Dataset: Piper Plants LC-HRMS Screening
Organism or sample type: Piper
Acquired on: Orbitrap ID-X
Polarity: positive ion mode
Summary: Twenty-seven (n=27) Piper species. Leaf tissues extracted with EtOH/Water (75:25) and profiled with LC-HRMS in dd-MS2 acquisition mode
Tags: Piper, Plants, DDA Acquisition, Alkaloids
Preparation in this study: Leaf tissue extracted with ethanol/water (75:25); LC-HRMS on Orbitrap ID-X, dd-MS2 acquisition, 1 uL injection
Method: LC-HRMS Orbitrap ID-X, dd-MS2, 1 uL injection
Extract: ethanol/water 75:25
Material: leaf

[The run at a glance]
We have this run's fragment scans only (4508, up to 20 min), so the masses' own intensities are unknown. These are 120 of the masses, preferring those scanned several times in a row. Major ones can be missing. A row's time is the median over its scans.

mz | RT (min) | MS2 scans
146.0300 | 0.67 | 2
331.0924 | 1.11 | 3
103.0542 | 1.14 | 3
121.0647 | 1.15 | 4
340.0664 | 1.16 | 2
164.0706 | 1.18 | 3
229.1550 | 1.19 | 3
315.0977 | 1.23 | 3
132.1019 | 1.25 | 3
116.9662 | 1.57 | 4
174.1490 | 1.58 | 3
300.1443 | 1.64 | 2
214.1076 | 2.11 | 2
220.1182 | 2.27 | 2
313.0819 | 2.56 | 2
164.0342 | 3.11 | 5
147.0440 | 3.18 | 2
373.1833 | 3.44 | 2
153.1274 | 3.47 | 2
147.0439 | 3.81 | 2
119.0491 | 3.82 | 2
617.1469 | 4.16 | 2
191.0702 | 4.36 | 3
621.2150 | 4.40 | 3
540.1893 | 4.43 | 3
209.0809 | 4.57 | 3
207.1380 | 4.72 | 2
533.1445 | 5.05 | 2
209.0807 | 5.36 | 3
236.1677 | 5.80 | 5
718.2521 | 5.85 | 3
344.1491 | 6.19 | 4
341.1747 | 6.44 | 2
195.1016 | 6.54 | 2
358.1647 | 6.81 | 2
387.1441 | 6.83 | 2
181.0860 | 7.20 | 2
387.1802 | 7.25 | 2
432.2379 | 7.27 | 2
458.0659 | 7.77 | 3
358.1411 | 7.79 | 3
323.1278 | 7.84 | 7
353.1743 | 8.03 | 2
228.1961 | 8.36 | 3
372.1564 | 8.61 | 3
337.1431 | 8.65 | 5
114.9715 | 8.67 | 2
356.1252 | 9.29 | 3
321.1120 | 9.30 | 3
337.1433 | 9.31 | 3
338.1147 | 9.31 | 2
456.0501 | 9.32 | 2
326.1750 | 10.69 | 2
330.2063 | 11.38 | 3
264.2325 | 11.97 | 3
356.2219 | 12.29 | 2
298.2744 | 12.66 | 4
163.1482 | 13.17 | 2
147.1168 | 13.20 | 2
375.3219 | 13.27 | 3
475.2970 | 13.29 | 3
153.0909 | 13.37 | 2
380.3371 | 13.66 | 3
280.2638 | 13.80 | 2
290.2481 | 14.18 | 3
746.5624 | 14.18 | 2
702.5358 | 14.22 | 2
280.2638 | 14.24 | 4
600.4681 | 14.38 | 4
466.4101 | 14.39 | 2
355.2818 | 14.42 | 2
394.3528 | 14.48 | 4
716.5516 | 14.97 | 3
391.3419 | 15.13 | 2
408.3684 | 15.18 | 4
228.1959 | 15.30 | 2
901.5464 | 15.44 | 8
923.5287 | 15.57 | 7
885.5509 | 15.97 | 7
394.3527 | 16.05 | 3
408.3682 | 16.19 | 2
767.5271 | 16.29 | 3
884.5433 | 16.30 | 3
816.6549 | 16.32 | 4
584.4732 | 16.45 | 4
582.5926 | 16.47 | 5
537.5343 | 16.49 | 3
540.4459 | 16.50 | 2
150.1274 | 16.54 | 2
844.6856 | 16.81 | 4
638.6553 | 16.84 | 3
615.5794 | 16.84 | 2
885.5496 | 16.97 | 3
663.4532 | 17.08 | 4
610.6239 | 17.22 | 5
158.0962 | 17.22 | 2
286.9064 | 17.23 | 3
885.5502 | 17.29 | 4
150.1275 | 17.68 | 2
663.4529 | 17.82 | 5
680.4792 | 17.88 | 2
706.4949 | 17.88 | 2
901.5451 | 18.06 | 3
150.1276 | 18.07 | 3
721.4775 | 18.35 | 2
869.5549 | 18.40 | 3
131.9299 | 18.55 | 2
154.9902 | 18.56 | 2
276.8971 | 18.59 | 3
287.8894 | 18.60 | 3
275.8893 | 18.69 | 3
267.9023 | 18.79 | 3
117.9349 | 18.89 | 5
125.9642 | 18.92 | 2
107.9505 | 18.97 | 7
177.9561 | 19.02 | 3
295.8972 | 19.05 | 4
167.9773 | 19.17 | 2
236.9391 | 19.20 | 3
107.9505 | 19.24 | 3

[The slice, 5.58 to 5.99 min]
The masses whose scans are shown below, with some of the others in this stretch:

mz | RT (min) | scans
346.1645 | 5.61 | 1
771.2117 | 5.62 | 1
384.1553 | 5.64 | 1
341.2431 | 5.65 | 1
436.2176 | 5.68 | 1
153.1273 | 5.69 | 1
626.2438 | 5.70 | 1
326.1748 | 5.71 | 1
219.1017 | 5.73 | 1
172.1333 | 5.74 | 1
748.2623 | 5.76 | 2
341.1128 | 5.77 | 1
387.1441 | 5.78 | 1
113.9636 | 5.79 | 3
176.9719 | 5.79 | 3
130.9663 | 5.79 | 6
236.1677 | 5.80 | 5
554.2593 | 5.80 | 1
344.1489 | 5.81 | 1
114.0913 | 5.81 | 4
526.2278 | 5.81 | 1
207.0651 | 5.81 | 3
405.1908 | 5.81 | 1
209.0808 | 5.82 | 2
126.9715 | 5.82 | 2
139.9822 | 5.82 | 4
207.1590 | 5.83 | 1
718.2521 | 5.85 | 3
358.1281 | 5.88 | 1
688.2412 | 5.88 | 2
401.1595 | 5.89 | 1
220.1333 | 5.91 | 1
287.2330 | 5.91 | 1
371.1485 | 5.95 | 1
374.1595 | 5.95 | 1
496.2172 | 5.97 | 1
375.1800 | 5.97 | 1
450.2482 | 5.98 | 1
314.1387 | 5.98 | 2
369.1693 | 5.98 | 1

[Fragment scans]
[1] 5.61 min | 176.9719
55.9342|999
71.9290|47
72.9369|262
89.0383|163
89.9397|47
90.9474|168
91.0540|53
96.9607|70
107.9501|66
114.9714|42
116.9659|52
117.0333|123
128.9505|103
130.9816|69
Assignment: Likely inorganic or metal-containing ion. Estimated probability 0.80.

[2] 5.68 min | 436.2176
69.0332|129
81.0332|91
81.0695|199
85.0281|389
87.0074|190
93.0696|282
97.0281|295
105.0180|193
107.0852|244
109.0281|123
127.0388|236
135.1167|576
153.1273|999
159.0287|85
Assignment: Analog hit: 2-[(2E)-4-hydroxy-3,7-dimethylocta-2,6-dienoxy]-6-(hydroxymethyl)oxane-3,4,5-triol | CC(C)=CCC(O)C(C)=CCOC1OC(CO)C(O)C(O)C1O | [M+NH4]+ | delta +86.0004 | +C3H2O3. That gives C19H30O10 ([M+NH4]+). The link is tentative.
Peak assignments:
  m/z 69.0332 C4H5O+
  m/z 81.0332 C5H5O+
  m/z 81.0695 C6H9+
  m/z 85.0281 C4H5O2+
  m/z 93.0696 C7H9+
  m/z 97.0281 C5H5O2+
  m/z 107.0852 C8H11+
  m/z 109.0281 C6H5O2+
  m/z 127.0388 C6H7O3+
  m/z 135.1167 C10H15+
  m/z 153.1273 C10H17O+
  m/z 159.0287 C6H7O5+

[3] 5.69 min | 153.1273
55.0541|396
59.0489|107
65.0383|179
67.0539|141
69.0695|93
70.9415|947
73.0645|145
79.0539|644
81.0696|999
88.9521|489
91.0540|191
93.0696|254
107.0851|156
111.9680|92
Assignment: Ion C10H17O+, likely [M+H]+ of C10H16O; structure open. Estimated probability 0.75.
Peak assignments:
  m/z 55.0541 C4H7+ (loss of C6H10O)
  m/z 59.0489 C3H7O+ (loss of C7H10)
  m/z 65.0383 C5H5+ (loss of C5H12O)
  m/z 67.0539 C5H7+ (loss of C5H10O)
  m/z 69.0695 C5H9+ (loss of C5H8O)
  m/z 73.0645 C4H9O+ (loss of C6H8)
  m/z 79.0539 C6H7+ (loss of C4H10O)
  m/z 81.0696 C6H9+ (loss of C4H8O)
  m/z 91.0540 C7H7+
  m/z 93.0696 C7H9+ (loss of C3H8O)
  m/z 107.0851 C8H11+ (loss of C2H6O)
Candidates for C10H16O [M+H]+, with the chance of each:
  Perillyl alcohol, C=C(C)C1CC=C(CO)CC1 (0.08)
  Pinocarveol, C=C1C(O)CC2CC1C2(C)C (0.06)
  other (0.86)

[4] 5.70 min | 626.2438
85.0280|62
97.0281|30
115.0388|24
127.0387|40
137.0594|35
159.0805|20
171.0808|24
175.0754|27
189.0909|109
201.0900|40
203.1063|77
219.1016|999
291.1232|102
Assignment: Ion C29H40NO14+, likely [M+NH4]+ of C29H36O14; structure open. Estimated probability 0.97. Class: Lignan glycosides.
Peak assignments:
  m/z 85.0280 C4H5O2+
  m/z 189.0909 C12H13O2+
  m/z 203.1063 C13H15O2+
  m/z 219.1016 C13H15O3+
  m/z 291.1232 C16H19O5+

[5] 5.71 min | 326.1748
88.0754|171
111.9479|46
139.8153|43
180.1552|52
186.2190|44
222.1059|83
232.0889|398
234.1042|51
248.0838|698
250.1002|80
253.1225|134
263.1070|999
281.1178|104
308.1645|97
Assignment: Ion formula C20H24NO3+; adduct and structure open. Estimated probability 0.99.
Peak assignments:
  m/z 88.0754 C4H10NO+
  m/z 232.0889 C17H12O+•
  m/z 253.1225 C17H17O2+ (loss of C3H7NO)
  m/z 263.1070 C18H15O2+
  m/z 281.1178 C18H17O3+ (loss of C2H7N)
  m/z 308.1645 C20H22NO2+ (loss of H2O)

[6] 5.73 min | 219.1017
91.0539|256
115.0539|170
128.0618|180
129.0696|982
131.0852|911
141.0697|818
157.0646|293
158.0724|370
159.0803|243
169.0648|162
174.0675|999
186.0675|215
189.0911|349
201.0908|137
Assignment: Ion formula C13H15O3+; adduct and structure open. Estimated probability 1.00.
Peak assignments:
  m/z 91.0539 C7H7+
  m/z 115.0539 C9H7+
  m/z 128.0618 C10H8+•
  m/z 129.0696 C10H9+ (loss of C3H6O3)
  m/z 131.0852 C10H11+ (loss of C3H4O3)
  m/z 141.0697 C11H9+ (loss of C2H6O3)
  m/z 157.0646 C11H9O+ (loss of C2H6O2)
  m/z 158.0724 C11H10O+•
  m/z 159.0803 C11H11O+ (loss of C2H4O2)
  m/z 169.0648 C12H9O+
  m/z 174.0675 C11H10O2+•
  m/z 186.0675 C12H10O2+•
  m/z 189.0911 C12H13O2+ (loss of CH2O)
  m/z 201.0908 C13H13O2+ (loss of H2O)

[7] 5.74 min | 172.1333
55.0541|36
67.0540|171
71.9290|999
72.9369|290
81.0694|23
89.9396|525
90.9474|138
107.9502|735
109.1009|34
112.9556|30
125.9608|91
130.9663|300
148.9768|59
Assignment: Ion formula probably C9H18NO2+. The call may need more than this one scan. Much of the strong signal is not assigned to this ion.

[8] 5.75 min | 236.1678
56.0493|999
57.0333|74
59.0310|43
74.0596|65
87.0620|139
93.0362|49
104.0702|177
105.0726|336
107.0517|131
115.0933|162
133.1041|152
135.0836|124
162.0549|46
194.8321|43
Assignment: Tentative formulas, best first: C11H26NO2S+, score 0.82. Top candidate: [M+H]+ of C11H25NO2S. If C11H26NO2S+: fragments: 135.0836 C6H15OS+, 133.1041 C7H17S+, 107.0517 C4H11OS+, 105.0726 C5H13S+, 104.0702 C4H10NO2+, 93.0362 C3H9OS+, 74.0596 C3H8NO+, 57.0333 C3H5O+, 56.0493 C3H6N+.

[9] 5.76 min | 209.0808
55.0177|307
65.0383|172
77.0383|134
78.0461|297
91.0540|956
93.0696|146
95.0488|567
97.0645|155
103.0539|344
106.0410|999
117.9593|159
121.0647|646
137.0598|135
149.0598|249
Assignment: Ion formula C11H13O4+; adduct and structure open. Estimated probability 1.00.
Peak assignments:
  m/z 55.0177 C3H3O+
  m/z 65.0383 C5H5+
  m/z 77.0383 C6H5+
  m/z 78.0461 C6H6+•
  m/z 91.0540 C7H7+
  m/z 93.0696 C7H9+
  m/z 95.0488 C6H7O+
  m/z 97.0645 C6H9O+
  m/z 103.0539 C8H7+
  m/z 106.0410 C7H6O+•
  m/z 121.0647 C8H9O+ (loss of C3H4O3)
  m/z 137.0598 C8H9O2+ (loss of C3H4O2)
  m/z 149.0598 C9H9O2+ (loss of C2H4O2)

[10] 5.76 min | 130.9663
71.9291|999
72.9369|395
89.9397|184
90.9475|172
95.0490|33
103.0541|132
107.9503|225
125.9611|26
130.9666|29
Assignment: Likely inorganic or metal-containing ion. Estimated probability 0.80.

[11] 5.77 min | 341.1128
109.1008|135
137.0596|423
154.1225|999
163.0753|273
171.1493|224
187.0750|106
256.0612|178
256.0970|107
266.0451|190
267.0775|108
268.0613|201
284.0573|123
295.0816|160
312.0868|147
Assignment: Likely metal adduct ion. Estimated probability 0.54.

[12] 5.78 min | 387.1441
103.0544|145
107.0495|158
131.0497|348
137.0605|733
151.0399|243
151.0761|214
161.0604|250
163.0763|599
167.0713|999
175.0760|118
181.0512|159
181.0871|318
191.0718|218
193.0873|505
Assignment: Small ions: 107.0495 C7H7O+, 103.0544 C8H7+.

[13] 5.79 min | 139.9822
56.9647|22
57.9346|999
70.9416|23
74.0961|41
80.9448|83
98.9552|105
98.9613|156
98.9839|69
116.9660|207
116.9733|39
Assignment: Likely inorganic or metal-containing ion. Estimated probability 0.80.

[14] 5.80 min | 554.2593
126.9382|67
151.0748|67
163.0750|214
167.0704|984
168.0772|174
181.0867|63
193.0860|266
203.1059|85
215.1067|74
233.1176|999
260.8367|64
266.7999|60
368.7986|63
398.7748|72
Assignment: Ion formula probably C27H40NO11+. Estimated probability 0.80.
Peak assignments:
  m/z 151.0748 C9H11O2+
  m/z 163.0750 C10H11O2+
  m/z 167.0704 C9H11O3+
  m/z 168.0772 C9H12O3+•
  m/z 193.0860 C11H13O3+
  m/z 203.1059 C13H15O2+
  m/z 215.1067 C14H15O2+
  m/z 233.1176 C14H17O3+

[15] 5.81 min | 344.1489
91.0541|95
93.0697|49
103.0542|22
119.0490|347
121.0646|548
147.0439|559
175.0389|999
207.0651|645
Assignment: C19H21NO5, seen as [M+H]+. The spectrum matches N-trans-Sinapoyltyramine, COc1cc(C=CC(=O)NCCc2ccc(O)cc2)cc(OC)c1O (MSI level 2). Class: Cinnamic acids and derivatives.
Peak assignments:
  m/z 91.0541 C7H7+ benzyl/tropylium
  m/z 93.0697 C7H9+
  m/z 103.0542 C8H7+
  m/z 119.0490 C8H7O+
  m/z 121.0646 C8H9O+
  m/z 147.0439 C9H7O2+ coumaroyl acylium
  m/z 175.0389 C10H7O3+
  m/z 207.0651 C11H11O4+

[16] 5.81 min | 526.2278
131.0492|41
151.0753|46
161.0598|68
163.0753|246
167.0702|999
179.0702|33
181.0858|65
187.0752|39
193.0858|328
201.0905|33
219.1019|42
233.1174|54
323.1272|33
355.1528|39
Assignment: Ion C25H36NO11+, likely [M+NH4]+ of C25H32O11; structure open. Estimated probability 0.99. Class: Dibenzylbutane lignans.
Peak assignments:
  m/z 131.0492 C9H7O+
  m/z 151.0753 C9H11O2+
  m/z 161.0598 C10H9O2+
  m/z 163.0753 C10H11O2+
  m/z 167.0702 C9H11O3+
  m/z 181.0858 C10H13O3+
  m/z 193.0858 C11H13O3+
  m/z 219.1019 C13H15O3+
  m/z 233.1174 C14H17O3+

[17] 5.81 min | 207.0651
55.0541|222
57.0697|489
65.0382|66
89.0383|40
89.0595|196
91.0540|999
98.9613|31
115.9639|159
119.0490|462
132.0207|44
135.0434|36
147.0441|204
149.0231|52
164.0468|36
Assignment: Ion formula C11H11O4+; adduct and structure open. Estimated probability 1.00.
Peak assignments:
  m/z 55.0541 C4H7+
  m/z 65.0382 C5H5+
  m/z 89.0383 C7H5+
  m/z 91.0540 C7H7+
  m/z 119.0490 C8H7O+ (loss of C3H4O3)
  m/z 147.0441 C9H7O2+ (loss of C2H4O2)
  m/z 149.0231 C8H5O3+ (loss of C3H6O)

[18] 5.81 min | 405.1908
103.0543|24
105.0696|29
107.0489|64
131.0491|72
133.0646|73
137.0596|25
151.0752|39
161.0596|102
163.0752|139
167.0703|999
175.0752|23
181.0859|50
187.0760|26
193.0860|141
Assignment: Ion formula C22H29O7+; adduct and structure open. Estimated probability 1.00.
Peak assignments:
  m/z 107.0489 C7H7O+
  m/z 131.0491 C9H7O+
  m/z 133.0646 C9H9O+
  m/z 161.0596 C10H9O2+
  m/z 163.0752 C10H11O2+
  m/z 167.0703 C9H11O3+
  m/z 181.0859 C10H13O3+
  m/z 193.0860 C11H13O3+

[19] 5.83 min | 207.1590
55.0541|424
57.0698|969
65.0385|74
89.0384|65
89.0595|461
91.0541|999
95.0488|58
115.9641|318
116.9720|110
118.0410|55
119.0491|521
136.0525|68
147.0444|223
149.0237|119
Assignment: Tentatively Triethylene glycol monobutyl ether, CCCCOCCOCCOCCO (C10H22O4, [M+H]+). Estimated probability 0.51. Class: Organooxygen compounds.
Peak assignments:
  m/z 55.0541 C4H7+
  m/z 57.0698 C4H9+
  m/z 65.0385 C5H5+
  m/z 89.0595 C4H9O2+
  m/z 91.0541 C7H7+
  m/z 95.0488 C6H7O+
Candidates for C10H22O4 [M+H]+, with the chance of each:
  Triethylene glycol monobutyl ether, CCCCOCCOCCOCCO (0.51)
  other (0.49)

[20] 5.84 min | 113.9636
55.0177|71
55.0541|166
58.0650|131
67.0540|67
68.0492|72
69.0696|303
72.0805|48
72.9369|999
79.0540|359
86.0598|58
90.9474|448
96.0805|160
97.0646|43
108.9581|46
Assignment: Probably not a sample metabolite as such: iron adduct ion, FeC2H4NO+. This scan alone may not settle the call. Estimated probability 0.95.

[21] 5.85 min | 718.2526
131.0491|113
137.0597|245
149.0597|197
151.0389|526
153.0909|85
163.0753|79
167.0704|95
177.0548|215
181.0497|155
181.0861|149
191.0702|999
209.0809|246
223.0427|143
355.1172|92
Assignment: Tentative formulas, best first: C29H45NNaO18+, score 0.54. Top candidate: [M+Na]+ of C29H45NO18. If C29H45NNaO18+: fragment formulas: 355.1172 C20H19O6+, 223.0427 C5H12NaO8+, 209.0809 C11H13O4+, 191.0702 C11H11O3+, 181.0861 C10H13O3+, 181.0497 C9H9O4+, 177.0548 C10H9O3+, 167.0704 C9H11O3+, 163.0753 C10H11O2+, 153.0909 C9H13O2+, 151.0389 C8H7O3+, 149.0597 C9H9O2+, 137.0597 C8H9O2+, 131.0491 C9H7O+.

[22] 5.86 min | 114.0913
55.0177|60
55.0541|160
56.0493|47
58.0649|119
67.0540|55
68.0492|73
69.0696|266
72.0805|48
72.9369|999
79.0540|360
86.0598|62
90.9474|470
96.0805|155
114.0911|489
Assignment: Ion C6H12NO+, likely [M+H]+ of C6H11NO; structure open.

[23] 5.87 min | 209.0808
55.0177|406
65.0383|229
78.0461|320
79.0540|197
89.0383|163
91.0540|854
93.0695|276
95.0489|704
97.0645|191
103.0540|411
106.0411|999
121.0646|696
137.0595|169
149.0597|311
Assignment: Ion formula C11H13O4+; adduct and structure open. Estimated probability 1.00.
Peak assignments:
  m/z 55.0177 C3H3O+
  m/z 65.0383 C5H5+
  m/z 78.0461 C6H6+•
  m/z 79.0540 C6H7+
  m/z 89.0383 C7H5+
  m/z 91.0540 C7H7+
  m/z 93.0695 C7H9+
  m/z 95.0489 C6H7O+
  m/z 97.0645 C6H9O+
  m/z 103.0540 C8H7+
  m/z 106.0411 C7H6O+•
  m/z 121.0646 C8H9O+ (loss of C3H4O3)
  m/z 137.0595 C8H9O2+ (loss of C3H4O2)
  m/z 149.0597 C9H9O2+ (loss of C2H4O2)

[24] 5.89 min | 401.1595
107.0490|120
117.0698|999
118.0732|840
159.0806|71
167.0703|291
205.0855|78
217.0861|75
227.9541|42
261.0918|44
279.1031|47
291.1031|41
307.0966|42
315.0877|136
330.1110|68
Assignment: Ion formula probably C22H25O7+. Estimated probability 0.83.
Peak assignments:
  m/z 107.0490 C7H7O+
  m/z 117.0698 C9H9+
  m/z 159.0806 C11H11O+
  m/z 167.0703 C9H11O3+
  m/z 205.0855 C12H13O3+
  m/z 217.0861 C13H13O3+
  m/z 307.0966 C19H15O4+

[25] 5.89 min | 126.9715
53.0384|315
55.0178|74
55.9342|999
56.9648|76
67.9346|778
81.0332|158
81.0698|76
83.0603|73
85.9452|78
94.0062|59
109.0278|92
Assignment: Probably not a sample metabolite as such: iron adduct ion, FeC3H5NO+. Estimated probability 0.97.

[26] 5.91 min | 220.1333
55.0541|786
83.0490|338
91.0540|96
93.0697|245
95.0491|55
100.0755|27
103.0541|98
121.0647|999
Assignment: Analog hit: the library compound | CCCC=CC(=O)NCCc1ccc(O)cc1 | [M+H]+ | delta -14.0157 | -CH2. So [M+H]+ of C13H17NO2. The scaffold is a hypothesis.
Peak assignments:
  m/z 55.0541 C4H7+
  m/z 83.0490 C5H7O+
  m/z 91.0540 C7H7+
  m/z 93.0697 C7H9+
  m/z 100.0755 C5H10NO+
  m/z 103.0541 C8H7+
  m/z 121.0647 C8H9O+ (loss of C5H9NO)

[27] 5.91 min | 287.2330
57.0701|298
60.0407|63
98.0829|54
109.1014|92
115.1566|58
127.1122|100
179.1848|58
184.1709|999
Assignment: Small ions: 127.1122 C8H15O+, 109.1014 C8H13+, 57.0701 C4H9+.

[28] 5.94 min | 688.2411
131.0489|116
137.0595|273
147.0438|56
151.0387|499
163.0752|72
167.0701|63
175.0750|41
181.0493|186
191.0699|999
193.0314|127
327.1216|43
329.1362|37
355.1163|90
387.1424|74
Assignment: Ion formula probably C34H42NO12S+. Estimated probability 0.53.
Peak assignments:
  m/z 131.0489 C9H7O+
  m/z 137.0595 C8H9O2+
  m/z 147.0438 C9H7O2+
  m/z 151.0387 C8H7O3+
  m/z 163.0752 C10H11O2+
  m/z 167.0701 C9H11O3+
  m/z 175.0750 C11H11O2+
  m/z 181.0493 C9H9O4+
  m/z 191.0699 C11H11O3+
  m/z 193.0314 C10H9O2S+
  m/z 327.1216 C19H19O5+
  m/z 355.1163 C20H19O6+
  m/z 387.1424 C21H23O7+

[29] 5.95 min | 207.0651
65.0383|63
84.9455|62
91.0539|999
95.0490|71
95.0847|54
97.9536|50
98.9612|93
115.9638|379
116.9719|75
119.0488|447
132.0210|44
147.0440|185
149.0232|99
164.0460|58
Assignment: Ion formula C11H11O4+; adduct and structure open. Estimated probability 1.00.
Peak assignments:
  m/z 65.0383 C5H5+
  m/z 91.0539 C7H7+
  m/z 95.0490 C6H7O+
  m/z 119.0488 C8H7O+ (loss of C3H4O3)
  m/z 147.0440 C9H7O2+ (loss of C2H4O2)
  m/z 149.0232 C8H5O3+ (loss of C3H6O)

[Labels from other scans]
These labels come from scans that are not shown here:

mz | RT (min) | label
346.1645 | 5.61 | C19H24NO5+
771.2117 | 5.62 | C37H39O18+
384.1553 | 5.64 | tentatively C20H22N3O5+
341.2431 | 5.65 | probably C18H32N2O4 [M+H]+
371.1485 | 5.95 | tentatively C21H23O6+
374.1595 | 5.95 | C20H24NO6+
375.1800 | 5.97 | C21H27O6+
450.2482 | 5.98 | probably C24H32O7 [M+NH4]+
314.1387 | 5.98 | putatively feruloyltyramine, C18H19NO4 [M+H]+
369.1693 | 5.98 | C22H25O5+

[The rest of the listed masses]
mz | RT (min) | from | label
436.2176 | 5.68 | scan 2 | probably C19H30O10 [M+NH4]+
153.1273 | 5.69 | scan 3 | probably C10H16O [M+H]+
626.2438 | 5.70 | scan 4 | probably C29H36O14 [M+NH4]+
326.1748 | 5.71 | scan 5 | C20H24NO3+
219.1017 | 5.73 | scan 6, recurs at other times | C13H15O3+ (perhaps background, or a peak's tail)
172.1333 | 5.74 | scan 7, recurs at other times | tentatively C9H18NO2+ (the spectrum may be mixed) (perhaps background, or a peak's tail)
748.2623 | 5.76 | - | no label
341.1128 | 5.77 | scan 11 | probably a metal adduct ion
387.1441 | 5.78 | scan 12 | no label
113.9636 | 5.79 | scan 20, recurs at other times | probably an iron adduct ion (perhaps background, or a peak's tail)
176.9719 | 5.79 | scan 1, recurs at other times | probably an inorganic or metal-containing ion (perhaps background, or a peak's tail)
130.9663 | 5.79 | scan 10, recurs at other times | probably an inorganic or metal-containing ion (perhaps background, or a peak's tail)
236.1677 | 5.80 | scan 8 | no label
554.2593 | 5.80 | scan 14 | tentatively C27H40NO11+
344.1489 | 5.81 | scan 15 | putatively N-trans-Sinapoyltyramine, C19H21NO5 [M+H]+
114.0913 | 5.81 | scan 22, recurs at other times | probably C6H11NO [M+H]+ (perhaps background, or a peak's tail)
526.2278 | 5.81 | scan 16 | probably C25H32O11 [M+NH4]+
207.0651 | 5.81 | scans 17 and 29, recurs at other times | C11H11O4+ (perhaps background, or a peak's tail)
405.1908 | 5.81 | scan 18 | C22H29O7+
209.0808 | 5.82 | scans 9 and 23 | C11H13O4+
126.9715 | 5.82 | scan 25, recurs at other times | probably an iron adduct ion (perhaps background, or a peak's tail)
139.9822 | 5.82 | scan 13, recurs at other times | probably an inorganic or metal-containing ion (perhaps background, or a peak's tail)
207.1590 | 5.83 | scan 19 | tentatively Triethylene glycol monobutyl ether, C10H22O4 [M+H]+, usually a lab contaminant
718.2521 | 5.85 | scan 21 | no label
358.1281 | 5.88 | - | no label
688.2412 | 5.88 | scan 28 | tentatively C34H42NO12S+
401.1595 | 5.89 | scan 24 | tentatively C22H25O7+
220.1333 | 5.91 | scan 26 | probably C13H17NO2 [M+H]+
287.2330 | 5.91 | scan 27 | no label
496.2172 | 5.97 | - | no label